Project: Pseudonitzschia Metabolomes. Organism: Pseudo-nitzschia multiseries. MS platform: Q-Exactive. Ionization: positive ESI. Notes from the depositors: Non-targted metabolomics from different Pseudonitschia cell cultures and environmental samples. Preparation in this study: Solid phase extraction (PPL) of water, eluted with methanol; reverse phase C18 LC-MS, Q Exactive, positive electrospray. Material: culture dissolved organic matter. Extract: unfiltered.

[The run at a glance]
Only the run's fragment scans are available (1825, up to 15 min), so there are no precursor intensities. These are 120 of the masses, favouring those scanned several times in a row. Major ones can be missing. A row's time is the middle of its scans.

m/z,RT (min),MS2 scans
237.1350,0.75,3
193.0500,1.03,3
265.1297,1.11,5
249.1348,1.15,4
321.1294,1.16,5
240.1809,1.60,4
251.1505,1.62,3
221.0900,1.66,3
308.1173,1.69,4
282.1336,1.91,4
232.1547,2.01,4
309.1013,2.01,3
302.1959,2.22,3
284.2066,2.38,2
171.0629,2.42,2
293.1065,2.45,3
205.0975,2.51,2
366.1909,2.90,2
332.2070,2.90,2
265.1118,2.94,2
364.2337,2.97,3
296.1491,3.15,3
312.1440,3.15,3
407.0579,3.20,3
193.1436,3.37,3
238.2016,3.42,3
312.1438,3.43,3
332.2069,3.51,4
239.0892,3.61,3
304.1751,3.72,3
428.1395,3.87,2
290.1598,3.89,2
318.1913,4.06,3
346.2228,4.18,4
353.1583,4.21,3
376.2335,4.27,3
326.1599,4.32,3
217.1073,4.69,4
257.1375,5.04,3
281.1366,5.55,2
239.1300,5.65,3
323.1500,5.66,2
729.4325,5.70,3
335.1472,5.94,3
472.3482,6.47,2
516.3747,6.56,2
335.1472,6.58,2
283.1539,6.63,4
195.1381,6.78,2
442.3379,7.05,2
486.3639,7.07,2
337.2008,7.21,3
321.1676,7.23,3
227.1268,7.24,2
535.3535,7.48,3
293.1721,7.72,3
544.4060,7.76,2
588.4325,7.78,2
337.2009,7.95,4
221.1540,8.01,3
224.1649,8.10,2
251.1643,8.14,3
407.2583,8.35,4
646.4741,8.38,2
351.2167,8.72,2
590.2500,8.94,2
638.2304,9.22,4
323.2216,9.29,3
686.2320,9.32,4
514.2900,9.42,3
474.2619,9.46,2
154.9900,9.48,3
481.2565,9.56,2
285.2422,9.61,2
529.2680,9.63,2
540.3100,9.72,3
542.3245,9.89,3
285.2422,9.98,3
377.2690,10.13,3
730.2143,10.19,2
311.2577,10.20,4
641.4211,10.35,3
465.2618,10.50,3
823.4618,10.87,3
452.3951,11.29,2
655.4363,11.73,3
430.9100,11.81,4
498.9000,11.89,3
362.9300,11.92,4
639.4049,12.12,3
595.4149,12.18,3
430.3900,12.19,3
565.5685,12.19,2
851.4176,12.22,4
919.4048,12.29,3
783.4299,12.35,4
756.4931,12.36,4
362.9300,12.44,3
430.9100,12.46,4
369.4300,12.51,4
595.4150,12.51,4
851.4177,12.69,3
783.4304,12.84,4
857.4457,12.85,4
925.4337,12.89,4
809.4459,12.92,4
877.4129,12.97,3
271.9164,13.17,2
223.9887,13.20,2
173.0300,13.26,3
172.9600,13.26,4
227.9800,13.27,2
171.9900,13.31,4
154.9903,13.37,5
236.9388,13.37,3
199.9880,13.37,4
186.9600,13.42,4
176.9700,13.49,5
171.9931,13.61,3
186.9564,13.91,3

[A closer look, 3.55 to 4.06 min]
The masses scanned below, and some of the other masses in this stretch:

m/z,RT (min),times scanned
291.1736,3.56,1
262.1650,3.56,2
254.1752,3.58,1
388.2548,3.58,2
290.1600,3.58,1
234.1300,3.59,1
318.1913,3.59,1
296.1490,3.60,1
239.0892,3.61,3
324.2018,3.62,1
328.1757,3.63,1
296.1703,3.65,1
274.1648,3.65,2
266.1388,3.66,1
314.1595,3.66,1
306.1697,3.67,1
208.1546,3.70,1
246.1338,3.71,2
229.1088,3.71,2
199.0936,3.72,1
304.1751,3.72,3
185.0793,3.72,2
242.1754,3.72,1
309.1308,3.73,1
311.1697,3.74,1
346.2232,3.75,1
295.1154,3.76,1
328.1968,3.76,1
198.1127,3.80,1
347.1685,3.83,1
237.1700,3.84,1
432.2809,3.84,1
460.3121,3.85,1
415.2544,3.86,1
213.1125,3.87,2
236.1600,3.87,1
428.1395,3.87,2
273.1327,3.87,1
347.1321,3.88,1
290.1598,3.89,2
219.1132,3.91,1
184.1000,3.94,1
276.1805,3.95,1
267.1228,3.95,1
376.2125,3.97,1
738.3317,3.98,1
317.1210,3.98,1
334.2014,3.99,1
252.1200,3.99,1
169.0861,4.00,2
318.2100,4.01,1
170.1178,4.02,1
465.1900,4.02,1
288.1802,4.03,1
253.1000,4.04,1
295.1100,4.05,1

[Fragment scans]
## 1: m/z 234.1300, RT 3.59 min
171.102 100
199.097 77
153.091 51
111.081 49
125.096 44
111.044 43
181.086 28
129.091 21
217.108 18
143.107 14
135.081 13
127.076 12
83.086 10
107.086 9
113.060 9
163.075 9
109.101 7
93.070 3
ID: By mass alone: 109.101 C8H13+, 107.086 C8H11+, 83.086 C6H11+. No formula scored well. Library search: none.

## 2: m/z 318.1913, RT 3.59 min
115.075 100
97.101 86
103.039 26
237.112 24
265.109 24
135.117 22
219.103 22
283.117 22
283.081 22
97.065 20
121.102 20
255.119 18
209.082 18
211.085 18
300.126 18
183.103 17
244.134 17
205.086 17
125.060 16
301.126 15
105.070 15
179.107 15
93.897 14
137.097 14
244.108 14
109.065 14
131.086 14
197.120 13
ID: Ion formula probably C15H28NO6+.
Peaks:
97.065 = C6H9O+
97.101 = C7H13+
103.039 = C4H7O3+
105.070 = C8H9+
109.065 = C7H9O+
115.075 = C6H11O2+
121.102 = C9H13+
125.060 = C7H9O2+
131.086 = C10H11+
135.117 = C10H15+
137.097 = C9H13O+
197.120 = C14H15N+•
205.086 = C12H13O3+
237.112 = C13H17O4+

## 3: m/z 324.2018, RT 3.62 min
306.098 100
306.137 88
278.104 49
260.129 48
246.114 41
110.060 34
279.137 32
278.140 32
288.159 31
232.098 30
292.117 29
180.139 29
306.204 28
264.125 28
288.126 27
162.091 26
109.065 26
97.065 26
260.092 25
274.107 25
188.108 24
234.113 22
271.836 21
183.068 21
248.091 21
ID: Ion formula probably C14H30NO7+. Another ion of the same compound would help confirm this.

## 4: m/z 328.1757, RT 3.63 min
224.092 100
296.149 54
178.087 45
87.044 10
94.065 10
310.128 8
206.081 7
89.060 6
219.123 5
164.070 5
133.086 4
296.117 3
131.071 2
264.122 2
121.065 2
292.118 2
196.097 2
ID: Ion formula probably C16H26NO6+.
Peaks:
87.044 = C4H7O2+
89.060 = C4H9O2+
94.065 = C6H8N+
164.070 = C9H10NO2+
178.087 = C10H12NO2+
219.123 = C10H19O5+
224.092 = C11H14NO4+
296.149 = C15H22NO5+ loss of CH4O

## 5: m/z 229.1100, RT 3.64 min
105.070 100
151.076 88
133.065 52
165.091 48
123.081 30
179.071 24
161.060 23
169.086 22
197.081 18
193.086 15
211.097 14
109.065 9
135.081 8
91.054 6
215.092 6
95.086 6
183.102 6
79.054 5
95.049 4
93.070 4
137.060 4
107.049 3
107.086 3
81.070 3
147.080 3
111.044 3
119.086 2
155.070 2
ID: By mass alone: 135.081 C9H11O+, 123.081 C8H11O+, 109.065 C7H9O+, 105.070 C8H9+, 95.086 C7H11+, 91.054 C7H7+. Ranked ion formulas (unconfirmed): C11H18ClN2O+, score 0.21. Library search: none.

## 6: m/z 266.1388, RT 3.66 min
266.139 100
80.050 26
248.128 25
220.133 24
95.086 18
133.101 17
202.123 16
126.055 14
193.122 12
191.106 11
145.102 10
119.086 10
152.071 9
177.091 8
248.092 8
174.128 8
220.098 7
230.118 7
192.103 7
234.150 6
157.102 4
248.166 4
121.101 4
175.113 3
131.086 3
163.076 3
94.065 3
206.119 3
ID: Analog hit: 3-Pyrrolidineacetic acid, 2-carboxy-4-[(1Z,3E,5R)-5-carboxy-1-methyl-1,3-hexadien-1-yl]-, (2S,3S,4S)- | CC(=CC=CC(C)C(=O)O)C1CNC(C(=O)O)C1CC(=O)O | [M+H]+ | delta -46.0055 | -CH2O2. So [M+H]+ of C14H19NO4. The formula is firmer than the structure.
Peaks:
80.050 = C5H6N+
94.065 = C6H8N+
95.086 = C7H11+
119.086 = C9H11+
121.101 = C9H13+
126.055 = C6H8NO2+
131.086 = C10H11+
133.101 = C10H13+
145.102 = C11H13+
152.071 = C8H10NO2+
157.102 = C12H13+
163.076 = C10H11O2+
174.128 = C12H16N+ loss of C2H4O4
175.113 = C12H15O+ loss of C2H5NO3
177.091 = C11H13O2+ loss of C3H7NO2
191.106 = C12H15O2+ loss of C2H5NO2
192.103 = C11H14NO2+ loss of C3H6O2
193.122 = C12H17O2+ loss of C2H3NO2
202.123 = C13H16NO+ loss of CH2O2 + H2O
220.133 = C13H18NO2+ loss of CH2O2
230.118 = C14H16NO2+ loss of 2 H2O
248.128 = C14H18NO3+ loss of H2O
266.139 = C14H20NO4+ precursor

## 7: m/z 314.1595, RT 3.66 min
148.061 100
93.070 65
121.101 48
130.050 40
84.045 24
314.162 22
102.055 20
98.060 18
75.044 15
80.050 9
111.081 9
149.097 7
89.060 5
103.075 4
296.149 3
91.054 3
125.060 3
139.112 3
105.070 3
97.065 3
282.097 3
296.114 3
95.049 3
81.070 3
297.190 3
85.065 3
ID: Level 2: C15H23NO6 | [M+H]+ | CC(=CCNC(CCC(=O)O)C(=O)O)CCC=C(C)C(=O)O Isomers are not excluded.
Peaks:
75.044 = C3H7O2+
81.070 = C6H9+
84.045 = C4H6NO+
91.054 = C7H7+
93.070 = C7H9+
95.049 = C6H7O+
102.055 = C4H8NO2+
105.070 = C8H9+
111.081 = C7H11O+
121.101 = C9H13+
125.060 = C7H9O2+
130.050 = C5H8NO3+
139.112 = C9H15O+
148.061 = C5H10NO4+ from *NC(CCC(=O)O)C(=O)O
149.097 = C10H13O+
314.162 = C15H24NO6+ precursor

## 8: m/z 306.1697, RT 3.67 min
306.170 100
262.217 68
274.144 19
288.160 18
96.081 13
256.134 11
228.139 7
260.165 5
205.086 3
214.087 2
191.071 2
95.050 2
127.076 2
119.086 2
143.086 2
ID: Ion C17H24NO4+, likely [M+H]+ of C17H23NO4; structure open.

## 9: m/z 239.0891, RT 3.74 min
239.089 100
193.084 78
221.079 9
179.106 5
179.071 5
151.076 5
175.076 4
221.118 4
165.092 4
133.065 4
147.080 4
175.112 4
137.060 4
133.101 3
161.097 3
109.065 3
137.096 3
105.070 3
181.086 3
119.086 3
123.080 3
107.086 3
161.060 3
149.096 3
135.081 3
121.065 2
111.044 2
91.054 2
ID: Ion C10H16NaO5+, likely [M+Na]+ of C10H16O5; structure open.
Peaks:
109.065 = C7H9O+
133.065 = C9H9O+
137.060 = C8H9O2+
137.096 = C9H13O+
147.080 = C10H11O+
151.076 = C9H11O2+
165.092 = C10H13O2+
179.071 = C10H11O3+
193.084 = C9H14NaO3+ loss of CH2O2
221.079 = C10H14NaO4+ loss of H2O
239.089 = C10H16NaO5+ precursor

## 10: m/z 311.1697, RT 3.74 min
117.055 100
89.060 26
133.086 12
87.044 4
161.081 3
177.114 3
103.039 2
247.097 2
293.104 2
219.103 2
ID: Composition C13H27O8+; not identified further. Likely class: Carboxylic acids and derivatives.
Peaks:
89.060 = C4H9O2+
117.055 = C5H9O3+
133.086 = C6H13O3+

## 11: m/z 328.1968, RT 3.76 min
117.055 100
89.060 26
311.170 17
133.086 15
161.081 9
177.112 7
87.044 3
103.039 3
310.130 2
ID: [M+NH4]+ of C13H26O8, probably COC(=O)COCCOCCOCCOCCOCCO. Likely class: Carboxylic acids and derivatives.
Peaks:
89.060 = C4H9O2+ from *CCOCCO
117.055 = C5H9O3+
133.086 = C6H13O3+ from *CCOCCOCCO
161.081 = C7H13O4+
177.112 = C8H17O4+ from *CCOCCOCCOCCO
311.170 = C13H27O8+ loss of NH3
Candidates for C13H26O8 [M+NH4]+, with the chance of each:
73% COC(=O)COCCOCCOCCOCCOCCO
27% not listed

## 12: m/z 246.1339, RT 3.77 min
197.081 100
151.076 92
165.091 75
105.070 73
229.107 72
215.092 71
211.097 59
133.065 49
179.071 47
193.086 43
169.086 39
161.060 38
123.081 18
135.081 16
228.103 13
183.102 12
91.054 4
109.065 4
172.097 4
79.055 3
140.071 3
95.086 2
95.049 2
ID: Composition C11H20NO5+; not identified further.
Peaks:
105.070 = C8H9+
123.081 = C8H11O+
133.065 = C9H9O+
135.081 = C9H11O+
151.076 = C9H11O2+
161.060 = C10H9O2+
165.091 = C10H13O2+
169.086 = C9H13O3+ loss of C2H7NO2
179.071 = C10H11O3+
183.102 = C10H15O3+ loss of CH5NO2
193.086 = C11H13O3+ loss of 2 H2O + NH3
197.081 = C10H13O4+
211.097 = C11H15O4+ loss of H2O + NH3
215.092 = C10H15O5+ loss of CH5N
229.107 = C11H17O5+ loss of NH3

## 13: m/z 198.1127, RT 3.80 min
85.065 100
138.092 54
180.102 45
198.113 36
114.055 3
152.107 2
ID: Composition C10H16NO3+; not identified further.
Peaks:
85.065 = C5H9O+
138.092 = C8H12NO+ loss of C2H4O2
180.102 = C10H14NO2+ loss of H2O
198.113 = C10H16NO3+ precursor

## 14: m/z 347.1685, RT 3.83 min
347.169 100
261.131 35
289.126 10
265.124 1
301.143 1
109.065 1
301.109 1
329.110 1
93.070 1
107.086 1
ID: Ion formula probably C14H28NaO8+. Another ion of the same compound would help confirm this.
Peaks:
261.131 = C10H22NaO6+ loss of C4H6O2
289.126 = C11H22NaO7+ loss of C3H6O
347.169 = C14H28NaO8+ precursor

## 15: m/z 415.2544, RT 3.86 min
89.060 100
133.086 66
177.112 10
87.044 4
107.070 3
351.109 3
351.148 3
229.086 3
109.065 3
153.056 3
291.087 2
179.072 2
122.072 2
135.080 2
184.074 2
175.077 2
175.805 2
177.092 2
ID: Best structure, with high confidence: Nonaethylene glycol, OCCOCCOCCOCCOCCOCCOCCOCCOCCO (C18H38O10, [M+H]+). Likely class: Organooxygen compounds.
Peaks:
87.044 = C4H7O2+
89.060 = C4H9O2+ from *CCOCCO
133.086 = C6H13O3+ from *CCOCCOCCO
177.112 = C8H17O4+ from *CCOCCOCCOCCO
Candidates for C18H38O10 [M+H]+, with the chance of each:
90% Nonaethylene glycol, OCCOCCOCCOCCOCCOCCOCCOCCOCCO
10% not listed

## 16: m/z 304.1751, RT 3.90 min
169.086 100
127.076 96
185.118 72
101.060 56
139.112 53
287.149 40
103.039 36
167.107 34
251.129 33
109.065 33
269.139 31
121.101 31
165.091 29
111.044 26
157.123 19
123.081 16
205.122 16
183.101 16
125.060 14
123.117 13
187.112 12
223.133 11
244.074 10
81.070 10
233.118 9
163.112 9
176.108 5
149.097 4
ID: Ion C14H26NO6+, likely [M+NH4]+ of C14H22O6; structure open.
Peaks:
81.070 = C6H9+
101.060 = C5H9O2+
103.039 = C4H7O3+
109.065 = C7H9O+
111.044 = C6H7O2+
121.101 = C9H13+
123.081 = C8H11O+
123.117 = C9H15+
125.060 = C7H9O2+
127.076 = C7H11O2+
139.112 = C9H15O+
149.097 = C10H13O+
157.123 = C9H17O2+
163.112 = C11H15O+
165.091 = C10H13O2+
167.107 = C10H15O2+
169.086 = C9H13O3+
176.108 = C11H14NO+
183.101 = C10H15O3+
185.118 = C10H17O3+
187.112 = C13H15O+
205.122 = C13H17O2+
223.133 = C13H19O3+
233.118 = C14H17O3+
251.129 = C14H19O4+ loss of 2 H2O + NH3
269.139 = C14H21O5+ loss of H2O + NH3
287.149 = C14H23O6+ loss of NH3

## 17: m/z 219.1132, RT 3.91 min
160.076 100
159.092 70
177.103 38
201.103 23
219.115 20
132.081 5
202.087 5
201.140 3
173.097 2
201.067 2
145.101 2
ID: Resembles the [M+H]+ spectrum of C5:0 Serotonin (CCCCC(=O)NCCc1c[nH]c2ccc(O)cc12, m/z 261.1598); the precursor differs by -C3H6. Likely C12H14N2O2, observed as [M+H]+. The scaffold is a hypothesis.
Peaks:
132.081 = C9H10N+ loss of C3H5NO2
159.092 = C10H11N2+ loss of C2H4O2
160.076 = C10H10NO+ loss of C2H5NO
177.103 = C10H13N2O+ loss of C2H2O
201.103 = C12H13N2O+ loss of H2O
202.087 = C12H12NO2+ loss of NH3
219.115 = C12H15N2O2+ precursor

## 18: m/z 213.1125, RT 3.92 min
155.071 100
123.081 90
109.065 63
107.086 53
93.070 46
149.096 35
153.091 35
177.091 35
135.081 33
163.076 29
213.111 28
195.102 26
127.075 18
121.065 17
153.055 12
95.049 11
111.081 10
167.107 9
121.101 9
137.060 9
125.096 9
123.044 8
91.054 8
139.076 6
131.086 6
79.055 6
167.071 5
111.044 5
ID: Composition C11H17O4+; not identified further.
Peaks:
79.055 = C6H7+
91.054 = C7H7+
93.070 = C7H9+
95.049 = C6H7O+
107.086 = C8H11+
109.065 = C7H9O+
111.044 = C6H7O2+
111.081 = C7H11O+
121.065 = C8H9O+ loss of C3H8O3
121.101 = C9H13+ loss of C2H4O4
123.044 = C7H7O2+ loss of C4H10O2
123.081 = C8H11O+ loss of C3H6O3
125.096 = C8H13O+ loss of C3H4O3
127.075 = C7H11O2+ loss of C4H6O2
131.086 = C10H11+
135.081 = C9H11O+ loss of C2H6O3
137.060 = C8H9O2+ loss of C3H8O2
139.076 = C8H11O2+ loss of C3H6O2
149.096 = C10H13O+ loss of CH2O2 + H2O
153.055 = C8H9O3+ loss of C3H8O
153.091 = C9H13O2+ loss of C2H4O2
155.071 = C8H11O3+ loss of C3H6O
163.076 = C10H11O2+
167.071 = C9H11O3+ loss of C2H6O
167.107 = C10H15O2+ loss of CH2O2
177.091 = C11H13O2+ loss of 2 H2O
195.102 = C11H15O3+ loss of H2O
213.111 = C11H17O4+ precursor

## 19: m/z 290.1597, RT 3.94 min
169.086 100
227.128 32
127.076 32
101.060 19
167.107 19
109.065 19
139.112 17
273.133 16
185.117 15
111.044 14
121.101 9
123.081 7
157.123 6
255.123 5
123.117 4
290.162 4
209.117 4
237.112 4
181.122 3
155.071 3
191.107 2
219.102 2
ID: Ion C13H24NO6+, likely [M+NH4]+ of C13H20O6; structure open.
Peaks:
101.060 = C5H9O2+
109.065 = C7H9O+
111.044 = C6H7O2+
121.101 = C9H13+
123.081 = C8H11O+
123.117 = C9H15+
127.076 = C7H11O2+
139.112 = C9H15O+
157.123 = C9H17O2+
167.107 = C10H15O2+
169.086 = C9H13O3+
185.117 = C10H17O3+
227.128 = C12H19O4+ loss of CH5NO2
255.123 = C13H19O5+ loss of H2O + NH3
273.133 = C13H21O6+ loss of NH3
290.162 = C13H24NO6+ precursor
Candidates for C13H20O6 [M+NH4]+, with the chance of each:
5% 6,8-dioxotridecanedioic acid, O=C(O)CCCCC(=O)CC(=O)CCCCC(=O)O
3% CCC1CC(=O)OC(C)CC(=O)OC(C)CC(=O)O1
3% CC(C)(CC(=O)CC(=O)CC(C)(C)C(=O)O)C(=O)O (in silico)
89% not listed

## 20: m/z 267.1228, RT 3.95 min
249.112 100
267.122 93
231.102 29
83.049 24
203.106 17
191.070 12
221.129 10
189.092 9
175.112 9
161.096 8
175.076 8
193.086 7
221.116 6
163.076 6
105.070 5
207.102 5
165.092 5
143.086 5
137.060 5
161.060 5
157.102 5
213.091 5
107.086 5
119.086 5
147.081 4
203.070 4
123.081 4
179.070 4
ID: Level 3: related to the [M+H]+ ion of 14-Hydroxy-Parthenolide, C=C1C(=O)OC2C1CCC(CO)=CCCC1(C)OC21, with +O -CH2 (+1.9793 Da). Likely C14H18O5, observed as [M+H]+. The scaffold is a hypothesis.
Peaks:
83.049 = C5H7O+
105.070 = C8H9+
107.086 = C8H11+
119.086 = C9H11+
137.060 = C8H9O2+
143.086 = C11H11+
147.081 = C10H11O+
157.102 = C12H13+
161.060 = C10H9O2+
161.096 = C11H13O+
163.076 = C10H11O2+
175.076 = C11H11O2+ loss of C3H8O3
175.112 = C12H15O+ loss of C2H4O4
179.070 = C10H11O3+ loss of C4H8O2
189.092 = C12H13O2+ loss of C2H6O3
191.070 = C11H11O3+ loss of C3H8O2
207.102 = C12H15O3+ loss of C2H4O2
213.091 = C14H13O2+ loss of 3 H2O
231.102 = C14H15O3+ loss of 2 H2O
249.112 = C14H17O4+ loss of H2O
267.122 = C14H19O5+ precursor

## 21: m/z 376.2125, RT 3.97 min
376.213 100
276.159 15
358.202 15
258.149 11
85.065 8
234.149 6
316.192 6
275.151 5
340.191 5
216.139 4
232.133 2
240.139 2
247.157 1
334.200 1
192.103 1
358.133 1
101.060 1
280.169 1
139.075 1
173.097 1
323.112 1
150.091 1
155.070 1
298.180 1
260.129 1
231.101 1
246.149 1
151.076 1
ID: Composition C21H30NO5+; not identified further.
Peaks:
85.065 = C5H9O+
101.060 = C5H9O2+
139.075 = C8H11O2+
150.091 = C9H12NO+
151.076 = C9H11O2+
155.070 = C8H11O3+
173.097 = C12H13O+
192.103 = C11H14NO2+
216.139 = C14H18NO+
231.101 = C14H15O3+
232.133 = C14H18NO2+
234.149 = C14H20NO2+
240.139 = C16H18NO+
246.149 = C15H20NO2+
258.149 = C16H20NO2+
260.129 = C15H18NO3+
275.151 = C16H21NO3+•
276.159 = C16H22NO3+
280.169 = C19H22NO+
298.180 = C19H24NO2+ loss of C2H6O3
316.192 = C19H26NO3+ loss of C2H4O2
340.191 = C21H26NO3+ loss of 2 H2O
358.202 = C21H28NO4+ loss of H2O
376.213 = C21H30NO5+ precursor

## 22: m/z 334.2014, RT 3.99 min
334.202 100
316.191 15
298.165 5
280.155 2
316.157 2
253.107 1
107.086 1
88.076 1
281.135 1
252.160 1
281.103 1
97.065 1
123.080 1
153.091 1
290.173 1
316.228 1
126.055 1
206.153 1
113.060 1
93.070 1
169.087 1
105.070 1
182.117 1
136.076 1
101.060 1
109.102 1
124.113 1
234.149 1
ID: Composition C19H28NO4+; not identified further.
Peaks:
88.076 = C4H10NO+
93.070 = C7H9+
97.065 = C6H9O+
101.060 = C5H9O2+
105.070 = C8H9+
107.086 = C8H11+
109.102 = C8H13+
113.060 = C6H9O2+
123.080 = C8H11O+
124.113 = C8H14N+
126.055 = C6H8NO2+
136.076 = C8H10NO+
153.091 = C9H13O2+
169.087 = C9H13O3+
182.117 = C10H16NO2+
206.153 = C13H20NO+
234.149 = C14H20NO2+
252.160 = C14H22NO3+ loss of C5H6O
280.155 = C15H22NO4+ loss of C4H6
316.191 = C19H26NO3+ loss of H2O
334.202 = C19H28NO4+ precursor
Candidates for C19H27NO4 [M+H]+, with the chance of each:
25% Drotebanol, COc1ccc2c(c1OC)C13CCN(C)C(C2)C1(O)CCC(O)C3
4% Methiosetin, CC(O)C1C(=O)C(=C(O)C2C(C)C=CC3CCCCC32)C(=O)N1C
71% not listed

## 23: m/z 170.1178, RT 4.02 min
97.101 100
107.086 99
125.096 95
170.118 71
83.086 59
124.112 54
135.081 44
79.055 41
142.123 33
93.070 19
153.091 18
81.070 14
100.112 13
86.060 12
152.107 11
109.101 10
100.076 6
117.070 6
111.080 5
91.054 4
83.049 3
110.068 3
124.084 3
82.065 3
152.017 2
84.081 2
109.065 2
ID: Composition C9H16NO2+; not identified further.
Peaks:
79.055 = C6H7+ loss of C3H9NO2
81.070 = C6H9+ loss of C3H7NO2
83.086 = C6H11+ loss of C3H5NO2
86.060 = C4H8NO+ loss of C5H8O
93.070 = C7H9+ loss of C2H7NO2
97.101 = C7H13+ loss of C2H3NO2
100.076 = C5H10NO+ loss of C4H6O
100.112 = C6H14N+ loss of C3H2O2
107.086 = C8H11+ loss of CH5NO2
109.101 = C8H13+ loss of CH3NO2
111.080 = C7H11O+ loss of C2H5NO
117.070 = C9H9+ loss of 2 H2O + NH3
124.112 = C8H14N+ loss of CH2O2
125.096 = C8H13O+ loss of CH3NO
135.081 = C9H11O+ loss of H2O + NH3
142.123 = C8H16NO+ loss of CO
152.107 = C9H14NO+ loss of H2O
153.091 = C9H13O2+ loss of NH3
170.118 = C9H16NO2+ precursor
Candidates for C9H17NO3 [M+H-H2O]+, with the chance of each:
10% 9-amino-9-oxononanoic acid, NC(=O)CCCCCCCC(=O)O
90% not listed

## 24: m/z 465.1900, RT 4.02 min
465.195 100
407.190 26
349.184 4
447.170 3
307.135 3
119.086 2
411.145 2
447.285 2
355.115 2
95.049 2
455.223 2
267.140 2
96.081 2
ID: By mass alone: 119.086 C9H11+, 96.081 C6H10N+, 95.049 C6H7O+. No formula scored well. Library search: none.

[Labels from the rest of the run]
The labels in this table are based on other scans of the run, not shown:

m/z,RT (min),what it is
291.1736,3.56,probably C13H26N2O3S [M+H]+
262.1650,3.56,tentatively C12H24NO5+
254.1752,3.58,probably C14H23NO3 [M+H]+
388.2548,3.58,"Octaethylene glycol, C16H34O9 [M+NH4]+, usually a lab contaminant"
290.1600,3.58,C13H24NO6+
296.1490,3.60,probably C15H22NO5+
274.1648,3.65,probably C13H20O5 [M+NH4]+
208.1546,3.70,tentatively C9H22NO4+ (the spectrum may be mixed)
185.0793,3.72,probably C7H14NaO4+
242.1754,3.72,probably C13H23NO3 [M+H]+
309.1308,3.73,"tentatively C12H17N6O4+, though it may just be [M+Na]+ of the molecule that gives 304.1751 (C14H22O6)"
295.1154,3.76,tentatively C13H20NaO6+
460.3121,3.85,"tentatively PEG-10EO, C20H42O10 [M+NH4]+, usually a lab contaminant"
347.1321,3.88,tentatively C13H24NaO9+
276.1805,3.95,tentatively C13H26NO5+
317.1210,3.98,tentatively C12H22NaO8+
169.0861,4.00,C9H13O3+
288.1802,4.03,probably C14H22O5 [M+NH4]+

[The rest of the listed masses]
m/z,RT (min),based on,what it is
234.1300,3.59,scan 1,unknown
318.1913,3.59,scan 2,tentatively C15H28NO6+
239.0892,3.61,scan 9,probably C10H16O5 [M+Na]+
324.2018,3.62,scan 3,tentatively C14H30NO7+
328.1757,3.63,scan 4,tentatively C16H26NO6+
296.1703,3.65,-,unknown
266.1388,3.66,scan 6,probably C14H19NO4 [M+H]+
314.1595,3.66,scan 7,"putatively CC(=CCNC(CCC(=O)O)C(=O)O)CCC=C(C)C(=O)O, C15H23NO6 [M+H]+"
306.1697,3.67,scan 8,probably C17H23NO4 [M+H]+
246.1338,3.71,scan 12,C11H20NO5+
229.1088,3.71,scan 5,unknown
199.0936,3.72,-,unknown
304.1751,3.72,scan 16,probably C14H22O6 [M+NH4]+
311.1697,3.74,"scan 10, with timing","probably [M+H]+ of the molecule that gives 328.1968 (likely COC(=O)COCCOCCOCCOCCOCCO), usually a lab contaminant"
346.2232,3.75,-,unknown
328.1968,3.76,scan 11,"likely COC(=O)COCCOCCOCCOCCOCCO, C13H26O8 [M+NH4]+, usually a lab contaminant"
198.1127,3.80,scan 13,C10H16NO3+
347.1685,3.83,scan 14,tentatively C14H28NaO8+
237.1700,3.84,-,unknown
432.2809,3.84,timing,"probably [M+NH4]+ of the molecule that gives 415.2544 (Nonaethylene glycol), usually a lab contaminant"
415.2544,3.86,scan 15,"Nonaethylene glycol, C18H38O10 [M+H]+, usually a lab contaminant"
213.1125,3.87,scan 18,C11H17O4+
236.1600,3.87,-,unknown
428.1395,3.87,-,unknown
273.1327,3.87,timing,probably [M+H]+ of the molecule that gives 290.1598 (C13H20O6)
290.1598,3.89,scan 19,probably C13H20O6 [M+NH4]+
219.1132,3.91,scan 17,probably C12H14N2O2 [M+H]+
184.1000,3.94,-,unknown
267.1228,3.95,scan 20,probably C14H18O5 [M+H]+
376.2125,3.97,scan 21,C21H30NO5+
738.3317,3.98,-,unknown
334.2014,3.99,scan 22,C19H28NO4+
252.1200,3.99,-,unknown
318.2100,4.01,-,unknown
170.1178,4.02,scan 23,C9H16NO2+
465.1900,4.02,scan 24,unknown
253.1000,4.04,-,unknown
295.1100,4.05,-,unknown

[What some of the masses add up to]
- At 3.76 min, 2 masses probably come from one molecule, likely COC(=O)COCCOCCOCCOCCOCCO (C13H26O8), usually a lab contaminant: 328.1968 [M+NH4]+ and 311.1697 [M+H]+.
- At 3.86 min, 2 masses probably come from one molecule, Nonaethylene glycol (C18H38O10), usually a lab contaminant: 415.2544 [M+H]+ and 432.2809 [M+NH4]+.
- At 3.89 min, 2 masses probably come from one molecule, C13H20O6: 290.1598 [M+NH4]+ and 273.1327 [M+H]+.